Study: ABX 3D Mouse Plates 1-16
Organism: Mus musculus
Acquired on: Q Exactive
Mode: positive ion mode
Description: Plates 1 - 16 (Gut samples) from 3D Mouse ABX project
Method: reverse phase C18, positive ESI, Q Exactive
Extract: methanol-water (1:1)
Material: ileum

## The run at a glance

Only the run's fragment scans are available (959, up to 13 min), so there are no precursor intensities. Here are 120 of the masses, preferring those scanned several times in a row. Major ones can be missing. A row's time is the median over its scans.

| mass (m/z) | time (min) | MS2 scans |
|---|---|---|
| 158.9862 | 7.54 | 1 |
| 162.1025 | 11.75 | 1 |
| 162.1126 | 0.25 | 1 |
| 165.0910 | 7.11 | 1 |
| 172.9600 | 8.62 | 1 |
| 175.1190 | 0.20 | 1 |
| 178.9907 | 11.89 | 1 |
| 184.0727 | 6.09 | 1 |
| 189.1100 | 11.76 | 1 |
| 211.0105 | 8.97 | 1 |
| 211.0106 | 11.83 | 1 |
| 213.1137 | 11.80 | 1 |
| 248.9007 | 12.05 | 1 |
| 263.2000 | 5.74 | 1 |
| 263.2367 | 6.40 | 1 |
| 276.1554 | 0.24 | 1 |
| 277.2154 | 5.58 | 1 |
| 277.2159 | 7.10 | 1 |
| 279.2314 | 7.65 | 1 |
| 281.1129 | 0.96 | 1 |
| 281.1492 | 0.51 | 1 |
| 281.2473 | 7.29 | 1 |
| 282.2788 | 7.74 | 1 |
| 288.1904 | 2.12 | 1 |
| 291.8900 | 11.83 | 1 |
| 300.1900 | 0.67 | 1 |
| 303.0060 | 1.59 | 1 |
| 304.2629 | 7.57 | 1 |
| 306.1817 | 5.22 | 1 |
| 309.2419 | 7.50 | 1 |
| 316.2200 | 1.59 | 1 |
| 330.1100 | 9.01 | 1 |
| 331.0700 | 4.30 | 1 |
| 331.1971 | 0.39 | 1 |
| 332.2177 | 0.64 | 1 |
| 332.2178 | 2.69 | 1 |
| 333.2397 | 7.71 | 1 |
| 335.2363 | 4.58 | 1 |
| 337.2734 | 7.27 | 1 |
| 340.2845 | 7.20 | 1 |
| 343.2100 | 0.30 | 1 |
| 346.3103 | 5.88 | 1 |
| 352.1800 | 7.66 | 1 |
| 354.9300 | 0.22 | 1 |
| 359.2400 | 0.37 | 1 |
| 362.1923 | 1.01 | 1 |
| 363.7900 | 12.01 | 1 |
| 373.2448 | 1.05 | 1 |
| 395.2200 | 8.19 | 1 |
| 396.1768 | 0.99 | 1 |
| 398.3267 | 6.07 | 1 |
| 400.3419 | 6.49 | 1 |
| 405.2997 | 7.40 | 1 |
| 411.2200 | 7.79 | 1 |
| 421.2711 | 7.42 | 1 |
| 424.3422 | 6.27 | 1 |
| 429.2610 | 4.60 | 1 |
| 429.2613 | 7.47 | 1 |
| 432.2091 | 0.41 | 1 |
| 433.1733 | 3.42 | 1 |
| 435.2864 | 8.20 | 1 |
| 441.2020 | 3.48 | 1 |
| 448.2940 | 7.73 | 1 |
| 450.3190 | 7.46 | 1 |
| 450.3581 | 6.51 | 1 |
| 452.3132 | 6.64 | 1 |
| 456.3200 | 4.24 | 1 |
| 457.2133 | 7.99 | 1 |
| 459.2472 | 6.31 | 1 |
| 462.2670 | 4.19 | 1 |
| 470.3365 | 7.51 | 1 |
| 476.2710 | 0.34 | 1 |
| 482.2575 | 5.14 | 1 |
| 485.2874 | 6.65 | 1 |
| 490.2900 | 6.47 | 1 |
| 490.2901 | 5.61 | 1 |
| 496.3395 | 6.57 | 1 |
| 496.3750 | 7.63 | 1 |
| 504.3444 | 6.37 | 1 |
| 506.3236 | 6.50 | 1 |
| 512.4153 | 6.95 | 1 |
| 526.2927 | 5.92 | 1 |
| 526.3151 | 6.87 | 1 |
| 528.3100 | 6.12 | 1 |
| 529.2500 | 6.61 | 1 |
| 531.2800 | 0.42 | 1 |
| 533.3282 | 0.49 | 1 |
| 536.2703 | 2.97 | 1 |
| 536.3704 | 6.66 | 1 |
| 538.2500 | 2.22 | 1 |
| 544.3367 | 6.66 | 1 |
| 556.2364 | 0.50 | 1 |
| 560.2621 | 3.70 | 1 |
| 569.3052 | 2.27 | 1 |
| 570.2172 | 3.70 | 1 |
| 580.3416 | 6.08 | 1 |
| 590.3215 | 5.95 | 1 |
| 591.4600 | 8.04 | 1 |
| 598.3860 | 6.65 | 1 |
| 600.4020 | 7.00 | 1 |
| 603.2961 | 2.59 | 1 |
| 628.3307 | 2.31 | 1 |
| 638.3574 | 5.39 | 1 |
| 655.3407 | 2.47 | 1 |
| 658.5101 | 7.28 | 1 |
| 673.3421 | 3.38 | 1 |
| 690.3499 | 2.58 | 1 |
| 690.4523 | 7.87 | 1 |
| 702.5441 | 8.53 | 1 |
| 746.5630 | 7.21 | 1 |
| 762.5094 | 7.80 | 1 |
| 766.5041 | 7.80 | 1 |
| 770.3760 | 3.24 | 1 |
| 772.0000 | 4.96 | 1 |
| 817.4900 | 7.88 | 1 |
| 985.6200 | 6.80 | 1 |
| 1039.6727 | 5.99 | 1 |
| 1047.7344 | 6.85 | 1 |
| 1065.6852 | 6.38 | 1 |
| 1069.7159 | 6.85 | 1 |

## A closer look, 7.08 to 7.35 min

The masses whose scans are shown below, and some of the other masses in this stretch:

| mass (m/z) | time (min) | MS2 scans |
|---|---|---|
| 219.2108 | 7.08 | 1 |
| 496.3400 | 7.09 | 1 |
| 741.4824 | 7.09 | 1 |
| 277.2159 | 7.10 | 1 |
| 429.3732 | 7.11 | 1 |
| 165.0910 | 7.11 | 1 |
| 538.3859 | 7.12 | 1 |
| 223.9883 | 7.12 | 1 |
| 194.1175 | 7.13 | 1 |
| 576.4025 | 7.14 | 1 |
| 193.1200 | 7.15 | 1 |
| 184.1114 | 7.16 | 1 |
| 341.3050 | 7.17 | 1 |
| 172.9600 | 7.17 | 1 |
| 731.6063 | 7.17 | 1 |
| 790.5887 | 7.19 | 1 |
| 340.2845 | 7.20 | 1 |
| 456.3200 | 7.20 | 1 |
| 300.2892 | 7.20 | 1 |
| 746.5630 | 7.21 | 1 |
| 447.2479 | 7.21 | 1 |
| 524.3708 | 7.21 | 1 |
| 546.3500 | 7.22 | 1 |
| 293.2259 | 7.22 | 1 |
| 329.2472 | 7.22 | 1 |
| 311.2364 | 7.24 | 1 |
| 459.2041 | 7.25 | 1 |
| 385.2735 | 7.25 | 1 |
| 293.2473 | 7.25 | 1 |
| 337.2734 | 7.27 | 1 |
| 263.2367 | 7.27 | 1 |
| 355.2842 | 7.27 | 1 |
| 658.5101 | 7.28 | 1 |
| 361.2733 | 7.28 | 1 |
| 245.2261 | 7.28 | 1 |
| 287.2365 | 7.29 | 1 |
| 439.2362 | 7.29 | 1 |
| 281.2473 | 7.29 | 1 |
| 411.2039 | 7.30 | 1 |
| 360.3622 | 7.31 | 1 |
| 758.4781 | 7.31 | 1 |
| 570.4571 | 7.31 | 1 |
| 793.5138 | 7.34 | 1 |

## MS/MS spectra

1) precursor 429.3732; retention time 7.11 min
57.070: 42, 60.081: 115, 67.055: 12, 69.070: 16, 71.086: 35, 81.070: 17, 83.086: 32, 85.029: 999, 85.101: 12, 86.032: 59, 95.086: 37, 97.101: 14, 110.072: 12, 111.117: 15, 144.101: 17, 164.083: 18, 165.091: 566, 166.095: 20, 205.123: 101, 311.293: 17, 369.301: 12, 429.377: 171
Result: The ion is C29H49O2+. A better scan would help confirm this. Confidence 0.96.
Peak formulas, by exact mass: 57.070 = C4H9+; 85.029 = C4H5O2+; 165.091 = C10H13O2+; 205.123 = C13H17O2+; 429.377 = precursor

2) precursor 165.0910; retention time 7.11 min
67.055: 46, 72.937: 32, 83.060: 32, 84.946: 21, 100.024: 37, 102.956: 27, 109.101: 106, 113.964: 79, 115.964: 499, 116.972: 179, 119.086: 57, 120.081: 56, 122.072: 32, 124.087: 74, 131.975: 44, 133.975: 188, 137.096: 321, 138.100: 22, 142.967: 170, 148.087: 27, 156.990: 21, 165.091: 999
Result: Losses from the precursor: CO to 137.096, CH2O2 to 119.086. Fragments with one fitting formula: 148.087 C8H10N3+, 137.096 C9H13O+, 124.087 C6H10N3+, 120.081 C8H10N+, 119.086 C9H11+, 109.101 C8H13+, 67.055 C5H7+.

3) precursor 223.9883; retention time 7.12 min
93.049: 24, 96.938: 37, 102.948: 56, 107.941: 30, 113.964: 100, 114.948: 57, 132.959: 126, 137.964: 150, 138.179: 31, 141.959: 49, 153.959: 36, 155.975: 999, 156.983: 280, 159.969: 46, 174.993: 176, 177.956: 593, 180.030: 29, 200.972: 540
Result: Reads as inorganic or metal-containing ion. Confidence 0.80.

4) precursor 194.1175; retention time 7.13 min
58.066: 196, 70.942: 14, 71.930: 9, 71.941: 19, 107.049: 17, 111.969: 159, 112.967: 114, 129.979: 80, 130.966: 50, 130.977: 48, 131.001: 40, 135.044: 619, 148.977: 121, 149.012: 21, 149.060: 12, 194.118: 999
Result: Ion C11H16NO2+, likely [M]+ of C11H16NO2; structure open. Confidence 0.74.
Candidates for C11H16NO2 [M]+, with the chance of each: (4-carboxyphenyl)methyl-trimethylazanium, C[N+](C)(C)Cc1ccc(C(=O)O)cc1, p=51%; other, p=49%
Peak formulas, by exact mass: 58.066 = C3H8N+; 135.044 = C8H7O2+ loss of C3H9N; 194.118 = precursor

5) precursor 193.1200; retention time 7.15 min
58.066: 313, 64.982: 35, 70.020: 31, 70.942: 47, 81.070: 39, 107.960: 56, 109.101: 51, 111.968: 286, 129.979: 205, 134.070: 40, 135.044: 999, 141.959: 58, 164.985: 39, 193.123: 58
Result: Fragments with one fitting formula: 109.101 C8H13+, 58.066 C3H8N+.

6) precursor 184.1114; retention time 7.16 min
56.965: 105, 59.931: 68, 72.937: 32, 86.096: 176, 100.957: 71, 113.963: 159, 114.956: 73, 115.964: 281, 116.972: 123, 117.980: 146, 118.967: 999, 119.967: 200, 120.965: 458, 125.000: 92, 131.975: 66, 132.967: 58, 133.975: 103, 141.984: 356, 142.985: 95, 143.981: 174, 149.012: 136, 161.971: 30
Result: Reads as inorganic or metal-containing ion. Confidence 0.80.

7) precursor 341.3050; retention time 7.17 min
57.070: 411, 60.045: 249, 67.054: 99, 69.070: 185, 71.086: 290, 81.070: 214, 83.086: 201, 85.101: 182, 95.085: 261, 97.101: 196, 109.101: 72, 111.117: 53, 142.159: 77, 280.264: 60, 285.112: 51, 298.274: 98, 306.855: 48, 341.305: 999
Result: Likely the lipid MG 18:0 (C21H42O4, [M+H-H2O]+). Confidence 0.78.
Peak formulas, by exact mass: 57.070 = C4H9+; 67.054 = C5H7+; 69.070 = C5H9+; 71.086 = C5H11+; 81.070 = C6H9+; 83.086 = C6H11+; 85.101 = C6H13+; 95.085 = C7H11+; 97.101 = C7H13+; 109.101 = C8H13+; 111.117 = C8H15+; 341.305 = precursor

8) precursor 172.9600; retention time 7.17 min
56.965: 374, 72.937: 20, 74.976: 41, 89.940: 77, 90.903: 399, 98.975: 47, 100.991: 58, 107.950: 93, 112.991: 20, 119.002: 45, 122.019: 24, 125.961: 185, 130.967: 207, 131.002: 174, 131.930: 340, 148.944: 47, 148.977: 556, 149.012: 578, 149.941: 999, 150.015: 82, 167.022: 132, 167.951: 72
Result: Reads as inorganic or metal-containing ion. Confidence 0.80.

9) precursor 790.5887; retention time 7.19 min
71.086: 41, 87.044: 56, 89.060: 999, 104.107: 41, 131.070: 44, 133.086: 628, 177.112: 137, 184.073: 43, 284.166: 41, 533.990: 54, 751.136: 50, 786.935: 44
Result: Best ion formula, uncertain: C39H84NO14+. Confidence 0.58.
Candidates for C39H80O14 [M+NH4]+, with the chance of each: CCCCCCCCCCCCCOCCOCCOCCOCCOCCOCCOCCOCCOCCOCCOCCOCCOCCO, p=47%; other, p=53%
Peak formulas, by exact mass: 71.086 = C5H11+; 87.044 = C4H7O2+; 89.060 = C4H9O2+; 131.070 = C6H11O3+; 133.086 = C6H13O3+; 177.112 = C8H17O4+; 284.166 = C18H22NO2+

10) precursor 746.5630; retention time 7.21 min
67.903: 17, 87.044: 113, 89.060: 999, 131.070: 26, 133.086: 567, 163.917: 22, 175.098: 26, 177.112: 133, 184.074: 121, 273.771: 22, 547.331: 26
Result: Best ion formula, uncertain: C37H80NO13+. Confidence 0.66. Class: Organooxygen compounds.
Candidates for C37H76O13 [M+NH4]+, with the chance of each: CCCCCCCCCCCCCOCCOCCOCCOCCOCCOCCOCCOCCOCCOCCOCCOCCO, p=16%; CCCCCCCCCCCC(C)OCCOCCOCCOCCOCCOCCOCCOCCOCCOCCOCCOCCO (in silico), p=6%; other, p=78%
Peak formulas, by exact mass: 87.044 = C4H7O2+; 89.060 = C4H9O2+; 133.086 = C6H13O3+; 177.112 = C8H17O4+

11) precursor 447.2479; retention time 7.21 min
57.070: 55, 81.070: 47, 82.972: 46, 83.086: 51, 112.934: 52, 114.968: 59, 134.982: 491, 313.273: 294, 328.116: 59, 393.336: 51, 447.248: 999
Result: Tentatively CCCCCCCCCCCCCCCC(=O)OCC(O)COP(=O)(O)OC or a related isomer (C20H41O7P, [M+Na]+). A better scan would help confirm this. Confidence 0.55.
Peak formulas, by exact mass: 57.070 = C4H9+; 81.070 = C6H9+; 83.086 = C6H11+; 134.982 = CH5NaO4P+; 313.273 = C19H37O3+; 447.248 = precursor

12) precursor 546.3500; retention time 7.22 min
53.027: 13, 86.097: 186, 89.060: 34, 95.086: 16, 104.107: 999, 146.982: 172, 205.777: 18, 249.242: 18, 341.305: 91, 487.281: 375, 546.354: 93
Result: Lipid LPC 18:0 (C26H54NO7P, [M+Na]+), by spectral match. Belongs to lysophosphatidylcholine.
Peak formulas, by exact mass: 86.097 = C5H12N+; 95.086 = C7H11+; 104.107 = C5H14NO+; 146.982 = C2H5NaO4P+; 341.305 = C21H41O3+; 487.281 = C23H45NaO7P+ loss of C3H9N; 546.354 = precursor

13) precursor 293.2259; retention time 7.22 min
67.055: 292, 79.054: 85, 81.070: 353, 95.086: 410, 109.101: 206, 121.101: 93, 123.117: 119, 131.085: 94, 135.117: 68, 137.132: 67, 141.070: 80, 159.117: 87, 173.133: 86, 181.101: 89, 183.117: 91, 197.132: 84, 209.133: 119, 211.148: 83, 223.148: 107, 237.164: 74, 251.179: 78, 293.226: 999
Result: The ion is C22H29+. Confidence 0.95.
Candidates for C22H30O [M+H-H2O]+, with the chance of each: Desogestrel, C#CC1(O)CCC2C3CCC4=CCCCC4C3C(=C)CC21CC, p=11%; other, p=89%
Peak formulas, by exact mass: 67.055 = C5H7+; 79.054 = C6H7+; 81.070 = C6H9+; 95.086 = C7H11+; 109.101 = C8H13+; 121.101 = C9H13+; 123.117 = C9H15+; 131.085 = C10H11+; 135.117 = C10H15+; 137.132 = C10H17+; 141.070 = C11H9+; 159.117 = C12H15+; 173.133 = C13H17+; 181.101 = C14H13+; 183.117 = C14H15+; 197.132 = C15H17+ loss of C7H12; 209.133 = C16H17+ loss of C6H12; 211.148 = C16H19+ loss of C6H10; 223.148 = C17H19+ loss of C5H10; 237.164 = C18H21+ loss of C4H8; 251.179 = C19H23+ loss of C3H6; 293.226 = precursor

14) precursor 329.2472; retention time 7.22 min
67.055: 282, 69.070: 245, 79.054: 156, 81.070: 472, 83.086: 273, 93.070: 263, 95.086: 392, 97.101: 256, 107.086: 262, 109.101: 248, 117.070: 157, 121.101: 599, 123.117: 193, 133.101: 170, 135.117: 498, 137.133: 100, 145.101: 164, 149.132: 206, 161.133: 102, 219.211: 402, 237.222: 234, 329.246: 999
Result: The ion is C22H33O2+. Confidence 0.99.
Peak formulas, by exact mass: 67.055 = C5H7+; 69.070 = C5H9+; 79.054 = C6H7+; 81.070 = C6H9+; 83.086 = C6H11+; 93.070 = C7H9+; 95.086 = C7H11+; 97.101 = C7H13+; 107.086 = C8H11+; 109.101 = C8H13+; 117.070 = C9H9+; 121.101 = C9H13+; 123.117 = C9H15+; 133.101 = C10H13+; 135.117 = C10H15+; 137.133 = C10H17+; 145.101 = C11H13+; 149.132 = C11H17+; 161.133 = C12H17+; 219.211 = C16H27+; 237.222 = C16H29O+ loss of C6H4O; 329.246 = precursor

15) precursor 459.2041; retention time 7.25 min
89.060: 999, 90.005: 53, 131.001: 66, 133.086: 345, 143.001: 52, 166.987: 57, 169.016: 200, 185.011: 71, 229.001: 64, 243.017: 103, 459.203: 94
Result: Fragments with one fitting formula: 133.086 C6H13O3+, 89.060 C4H9O2+. Often a marker: 133.086 (polyethylene glycol unit), 89.060 (polyethylene glycol unit); isomers are possible. Candidate ion formulas, none certain: C24H32N2O5P+ 0.19.

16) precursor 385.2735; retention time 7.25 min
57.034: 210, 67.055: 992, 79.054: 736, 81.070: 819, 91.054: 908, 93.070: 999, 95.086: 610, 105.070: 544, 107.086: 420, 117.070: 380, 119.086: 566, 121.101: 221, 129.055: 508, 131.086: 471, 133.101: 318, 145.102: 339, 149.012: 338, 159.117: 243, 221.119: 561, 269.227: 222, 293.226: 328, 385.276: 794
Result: The ion is C25H37O3+. Confidence 0.99.
Peak formulas, by exact mass: 57.034 = C3H5O+; 67.055 = C5H7+; 79.054 = C6H7+; 81.070 = C6H9+; 91.054 = C7H7+; 93.070 = C7H9+; 95.086 = C7H11+; 105.070 = C8H9+; 107.086 = C8H11+; 117.070 = C9H9+; 119.086 = C9H11+; 121.101 = C9H13+; 129.055 = C6H9O3+; 131.086 = C10H11+; 133.101 = C10H13+; 145.102 = C11H13+; 159.117 = C12H15+; 269.227 = C20H29+; 293.226 = C22H29+ loss of C3H8O3; 385.276 = precursor

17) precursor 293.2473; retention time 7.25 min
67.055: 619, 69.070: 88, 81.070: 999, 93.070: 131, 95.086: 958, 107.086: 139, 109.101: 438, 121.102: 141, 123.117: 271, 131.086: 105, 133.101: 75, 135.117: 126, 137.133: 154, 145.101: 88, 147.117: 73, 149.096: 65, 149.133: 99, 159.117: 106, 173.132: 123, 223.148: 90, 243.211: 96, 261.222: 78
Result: A weak lead: FA 18:3 methyl ester, C19H32O2, [M+H]+. Confidence 0.59.
Peak formulas, by exact mass: 67.055 = C5H7+; 69.070 = C5H9+; 81.070 = C6H9+; 93.070 = C7H9+; 95.086 = C7H11+; 107.086 = C8H11+; 109.101 = C8H13+; 121.102 = C9H13+; 123.117 = C9H15+; 131.086 = C10H11+; 133.101 = C10H13+; 135.117 = C10H15+; 137.133 = C10H17+; 145.101 = C11H13+; 147.117 = C11H15+; 149.096 = C10H13O+; 149.133 = C11H17+; 159.117 = C12H15+; 243.211 = C18H27+; 261.222 = C18H29O+ loss of CH4O

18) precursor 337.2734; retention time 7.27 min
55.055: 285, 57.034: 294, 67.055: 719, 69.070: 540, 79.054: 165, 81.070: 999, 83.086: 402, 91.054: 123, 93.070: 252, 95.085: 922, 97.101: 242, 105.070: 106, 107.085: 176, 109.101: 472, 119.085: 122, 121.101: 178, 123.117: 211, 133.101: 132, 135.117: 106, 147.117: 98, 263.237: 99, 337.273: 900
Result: The ion is C21H37O3+. Confidence 1.00.
Peak formulas, by exact mass: 55.055 = C4H7+; 57.034 = C3H5O+; 67.055 = C5H7+; 69.070 = C5H9+; 79.054 = C6H7+; 81.070 = C6H9+; 83.086 = C6H11+; 91.054 = C7H7+; 93.070 = C7H9+; 95.085 = C7H11+; 97.101 = C7H13+; 105.070 = C8H9+; 107.085 = C8H11+; 109.101 = C8H13+; 119.085 = C9H11+; 121.101 = C9H13+; 123.117 = C9H15+; 133.101 = C10H13+; 135.117 = C10H15+; 147.117 = C11H15+; 263.237 = C18H31O+ loss of C3H6O2; 337.273 = precursor

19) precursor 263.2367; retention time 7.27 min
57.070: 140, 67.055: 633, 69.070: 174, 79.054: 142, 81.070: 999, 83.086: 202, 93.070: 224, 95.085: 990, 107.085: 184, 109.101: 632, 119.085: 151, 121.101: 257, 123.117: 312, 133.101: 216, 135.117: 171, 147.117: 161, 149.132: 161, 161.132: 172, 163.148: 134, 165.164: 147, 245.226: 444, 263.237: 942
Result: The ion is C18H31O+. Confidence 1.00. Class: Fatty Acyls.
Peak formulas, by exact mass: 57.070 = C4H9+; 67.055 = C5H7+; 69.070 = C5H9+; 79.054 = C6H7+; 81.070 = C6H9+; 83.086 = C6H11+; 93.070 = C7H9+; 95.085 = C7H11+; 107.085 = C8H11+; 109.101 = C8H13+; 119.085 = C9H11+; 121.101 = C9H13+; 123.117 = C9H15+; 133.101 = C10H13+; 135.117 = C10H15+; 147.117 = C11H15+; 149.132 = C11H17+; 161.132 = C12H17+; 163.148 = C12H19+; 165.164 = C12H21+ loss of C6H10O; 245.226 = C18H29+ loss of H2O; 263.237 = precursor

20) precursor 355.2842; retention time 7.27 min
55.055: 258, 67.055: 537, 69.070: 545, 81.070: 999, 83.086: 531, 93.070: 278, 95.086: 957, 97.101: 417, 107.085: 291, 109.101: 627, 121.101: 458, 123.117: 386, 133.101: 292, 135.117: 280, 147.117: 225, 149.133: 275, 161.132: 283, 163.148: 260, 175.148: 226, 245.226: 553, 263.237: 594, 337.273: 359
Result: Ion C21H39O4+, likely [M+H]+ of C21H38O4; structure open. Confidence 0.97.
Peak formulas, by exact mass: 55.055 = C4H7+; 67.055 = C5H7+; 69.070 = C5H9+; 81.070 = C6H9+; 83.086 = C6H11+; 93.070 = C7H9+; 95.086 = C7H11+; 97.101 = C7H13+; 107.085 = C8H11+; 109.101 = C8H13+; 121.101 = C9H13+; 123.117 = C9H15+; 133.101 = C10H13+; 135.117 = C10H15+; 147.117 = C11H15+; 149.133 = C11H17+; 161.132 = C12H17+; 163.148 = C12H19+; 175.148 = C13H19+; 245.226 = C18H29+; 263.237 = C18H31O+ loss of C3H8O3; 337.273 = C21H37O3+ loss of H2O

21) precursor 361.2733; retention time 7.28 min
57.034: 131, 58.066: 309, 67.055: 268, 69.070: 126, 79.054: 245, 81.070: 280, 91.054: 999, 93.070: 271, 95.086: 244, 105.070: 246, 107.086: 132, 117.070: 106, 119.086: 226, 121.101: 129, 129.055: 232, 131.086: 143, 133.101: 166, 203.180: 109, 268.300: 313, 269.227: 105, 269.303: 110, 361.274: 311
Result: The ion is C23H37O3+. Confidence 0.99.
Peak formulas, by exact mass: 57.034 = C3H5O+; 67.055 = C5H7+; 69.070 = C5H9+; 79.054 = C6H7+; 81.070 = C6H9+; 91.054 = C7H7+; 93.070 = C7H9+; 95.086 = C7H11+; 105.070 = C8H9+; 107.086 = C8H11+; 117.070 = C9H9+; 119.086 = C9H11+; 121.101 = C9H13+; 129.055 = C6H9O3+; 131.086 = C10H11+; 133.101 = C10H13+; 203.180 = C15H23+; 269.227 = C20H29+ loss of C3H8O3; 361.274 = precursor

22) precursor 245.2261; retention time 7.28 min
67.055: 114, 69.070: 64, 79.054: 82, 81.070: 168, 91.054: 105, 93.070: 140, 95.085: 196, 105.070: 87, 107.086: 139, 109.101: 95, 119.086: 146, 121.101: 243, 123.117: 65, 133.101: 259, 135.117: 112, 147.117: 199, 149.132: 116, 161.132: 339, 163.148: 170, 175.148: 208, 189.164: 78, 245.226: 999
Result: The ion is C18H29+. Confidence 1.00.
Peak formulas, by exact mass: 67.055 = C5H7+; 69.070 = C5H9+; 79.054 = C6H7+; 81.070 = C6H9+; 91.054 = C7H7+; 93.070 = C7H9+; 95.085 = C7H11+; 105.070 = C8H9+; 107.086 = C8H11+; 109.101 = C8H13+; 119.086 = C9H11+; 121.101 = C9H13+; 123.117 = C9H15+; 133.101 = C10H13+; 135.117 = C10H15+; 147.117 = C11H15+ loss of C7H14; 149.132 = C11H17+ loss of C7H12; 161.132 = C12H17+ loss of C6H12; 163.148 = C12H19+ loss of C6H10; 175.148 = C13H19+ loss of C5H10; 189.164 = C14H21+ loss of C4H8; 245.226 = precursor

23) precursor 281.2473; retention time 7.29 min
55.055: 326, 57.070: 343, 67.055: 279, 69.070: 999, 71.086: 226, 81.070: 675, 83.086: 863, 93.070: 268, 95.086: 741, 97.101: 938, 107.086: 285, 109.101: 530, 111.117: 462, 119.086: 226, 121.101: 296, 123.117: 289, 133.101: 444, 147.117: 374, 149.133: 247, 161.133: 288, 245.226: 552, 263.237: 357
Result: The ion is C18H33O2+. Confidence 1.00. Class: Fatty Acyls.
Peak formulas, by exact mass: 55.055 = C4H7+; 57.070 = C4H9+; 67.055 = C5H7+; 69.070 = C5H9+; 71.086 = C5H11+; 81.070 = C6H9+; 83.086 = C6H11+; 93.070 = C7H9+; 95.086 = C7H11+; 97.101 = C7H13+; 107.086 = C8H11+; 109.101 = C8H13+; 111.117 = C8H15+; 119.086 = C9H11+; 121.101 = C9H13+; 123.117 = C9H15+; 133.101 = C10H13+; 147.117 = C11H15+; 149.133 = C11H17+; 245.226 = C18H29+ loss of 2 H2O; 263.237 = C18H31O+ loss of H2O

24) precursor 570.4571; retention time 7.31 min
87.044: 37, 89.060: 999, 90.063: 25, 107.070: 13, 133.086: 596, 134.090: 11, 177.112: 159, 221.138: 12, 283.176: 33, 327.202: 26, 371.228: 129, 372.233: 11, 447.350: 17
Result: Ion C29H64NO9+, likely [M+NH4]+ of C29H60O9; structure open. Confidence 0.96. Class: Organooxygen compounds.
Candidates for C29H60O9 [M+NH4]+, with the chance of each: CCCCCCCCCCCC(C)OCCOCCOCCOCCOCCOCCOCCOCCO, p=26%; CCCCCCCCCCCCCOCCOCCOCCOCCOCCOCCOCCOCCO, p=14%; CCCCCCCCCCC(CC)OCCOCCOCCOCCOCCOCCOCCOCCO (in silico), p=4%; CCCCCCC(CCCCCC)OCCOCCOCCOCCOCCOCCOCCOCCO (in silico), p=3%; other, p=53%
Peak formulas, by exact mass: 89.060 = C4H9O2+; 133.086 = C6H13O3+; 177.112 = C8H17O4+; 371.228 = C16H35O9+

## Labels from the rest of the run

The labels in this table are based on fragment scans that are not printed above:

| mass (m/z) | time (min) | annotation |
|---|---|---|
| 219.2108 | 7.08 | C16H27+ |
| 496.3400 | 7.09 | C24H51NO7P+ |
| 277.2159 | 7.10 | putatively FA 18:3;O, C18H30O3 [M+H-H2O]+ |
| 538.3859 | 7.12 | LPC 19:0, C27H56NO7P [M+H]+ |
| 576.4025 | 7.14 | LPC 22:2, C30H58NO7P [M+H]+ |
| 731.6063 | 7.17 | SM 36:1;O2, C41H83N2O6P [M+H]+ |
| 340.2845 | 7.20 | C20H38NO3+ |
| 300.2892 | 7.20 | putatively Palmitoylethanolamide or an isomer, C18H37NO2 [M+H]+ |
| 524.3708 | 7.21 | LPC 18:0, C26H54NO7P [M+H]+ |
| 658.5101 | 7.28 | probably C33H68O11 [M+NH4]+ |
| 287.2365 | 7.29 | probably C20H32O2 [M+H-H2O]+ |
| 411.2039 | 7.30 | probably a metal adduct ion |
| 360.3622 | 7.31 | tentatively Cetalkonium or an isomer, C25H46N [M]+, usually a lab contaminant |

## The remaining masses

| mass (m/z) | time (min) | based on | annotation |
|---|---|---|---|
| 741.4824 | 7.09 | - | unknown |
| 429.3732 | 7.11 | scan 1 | probably C29H49O2+ |
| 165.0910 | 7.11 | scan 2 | unknown |
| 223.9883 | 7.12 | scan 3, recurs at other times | probably an inorganic or metal-containing ion (perhaps background, or a peak's tail) |
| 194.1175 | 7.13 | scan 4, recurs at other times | probably C11H16NO2 [M]+ (perhaps background, or a peak's tail) |
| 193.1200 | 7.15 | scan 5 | unknown |
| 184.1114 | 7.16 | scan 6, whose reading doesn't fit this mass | unknown |
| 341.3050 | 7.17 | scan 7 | likely MG 18:0, C21H42O4 [M+H-H2O]+ |
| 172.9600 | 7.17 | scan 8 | probably an inorganic or metal-containing ion |
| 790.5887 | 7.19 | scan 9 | tentatively C39H84NO14+ |
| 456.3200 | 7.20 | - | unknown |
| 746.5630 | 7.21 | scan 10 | tentatively C37H80NO13+ |
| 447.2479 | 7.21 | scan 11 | tentatively CCCCCCCCCCCCCCCC(=O)OCC(O)COP(=O)(O)OC or an isomer, C20H41O7P [M+Na]+ |
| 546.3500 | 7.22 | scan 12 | putatively LPC 18:0, C26H54NO7P [M+Na]+ |
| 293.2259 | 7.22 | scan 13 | C22H29+ |
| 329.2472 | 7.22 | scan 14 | C22H33O2+ |
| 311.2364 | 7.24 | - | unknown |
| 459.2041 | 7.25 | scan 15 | unknown |
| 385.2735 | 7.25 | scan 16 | C25H37O3+ |
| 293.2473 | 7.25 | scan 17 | tentatively FA 18:3 methyl ester, C19H32O2 [M+H]+ |
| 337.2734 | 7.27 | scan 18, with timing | probably [M+H-H2O]+ of the molecule that gives 355.2842 (C21H38O4) |
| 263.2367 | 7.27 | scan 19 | C18H31O+ |
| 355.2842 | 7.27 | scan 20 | probably C21H38O4 [M+H]+ |
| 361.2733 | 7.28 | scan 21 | C23H37O3+ |
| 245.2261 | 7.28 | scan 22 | C18H29+ |
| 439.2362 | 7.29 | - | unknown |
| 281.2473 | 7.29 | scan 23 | C18H33O2+ |
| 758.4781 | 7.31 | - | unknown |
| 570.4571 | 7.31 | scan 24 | probably C29H60O9 [M+NH4]+ |
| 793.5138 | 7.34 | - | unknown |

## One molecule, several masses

- At 7.27 min, 2 masses probably come from one molecule, C21H38O4: 355.2842 [M+H]+ and 337.2734 [M+H-H2O]+.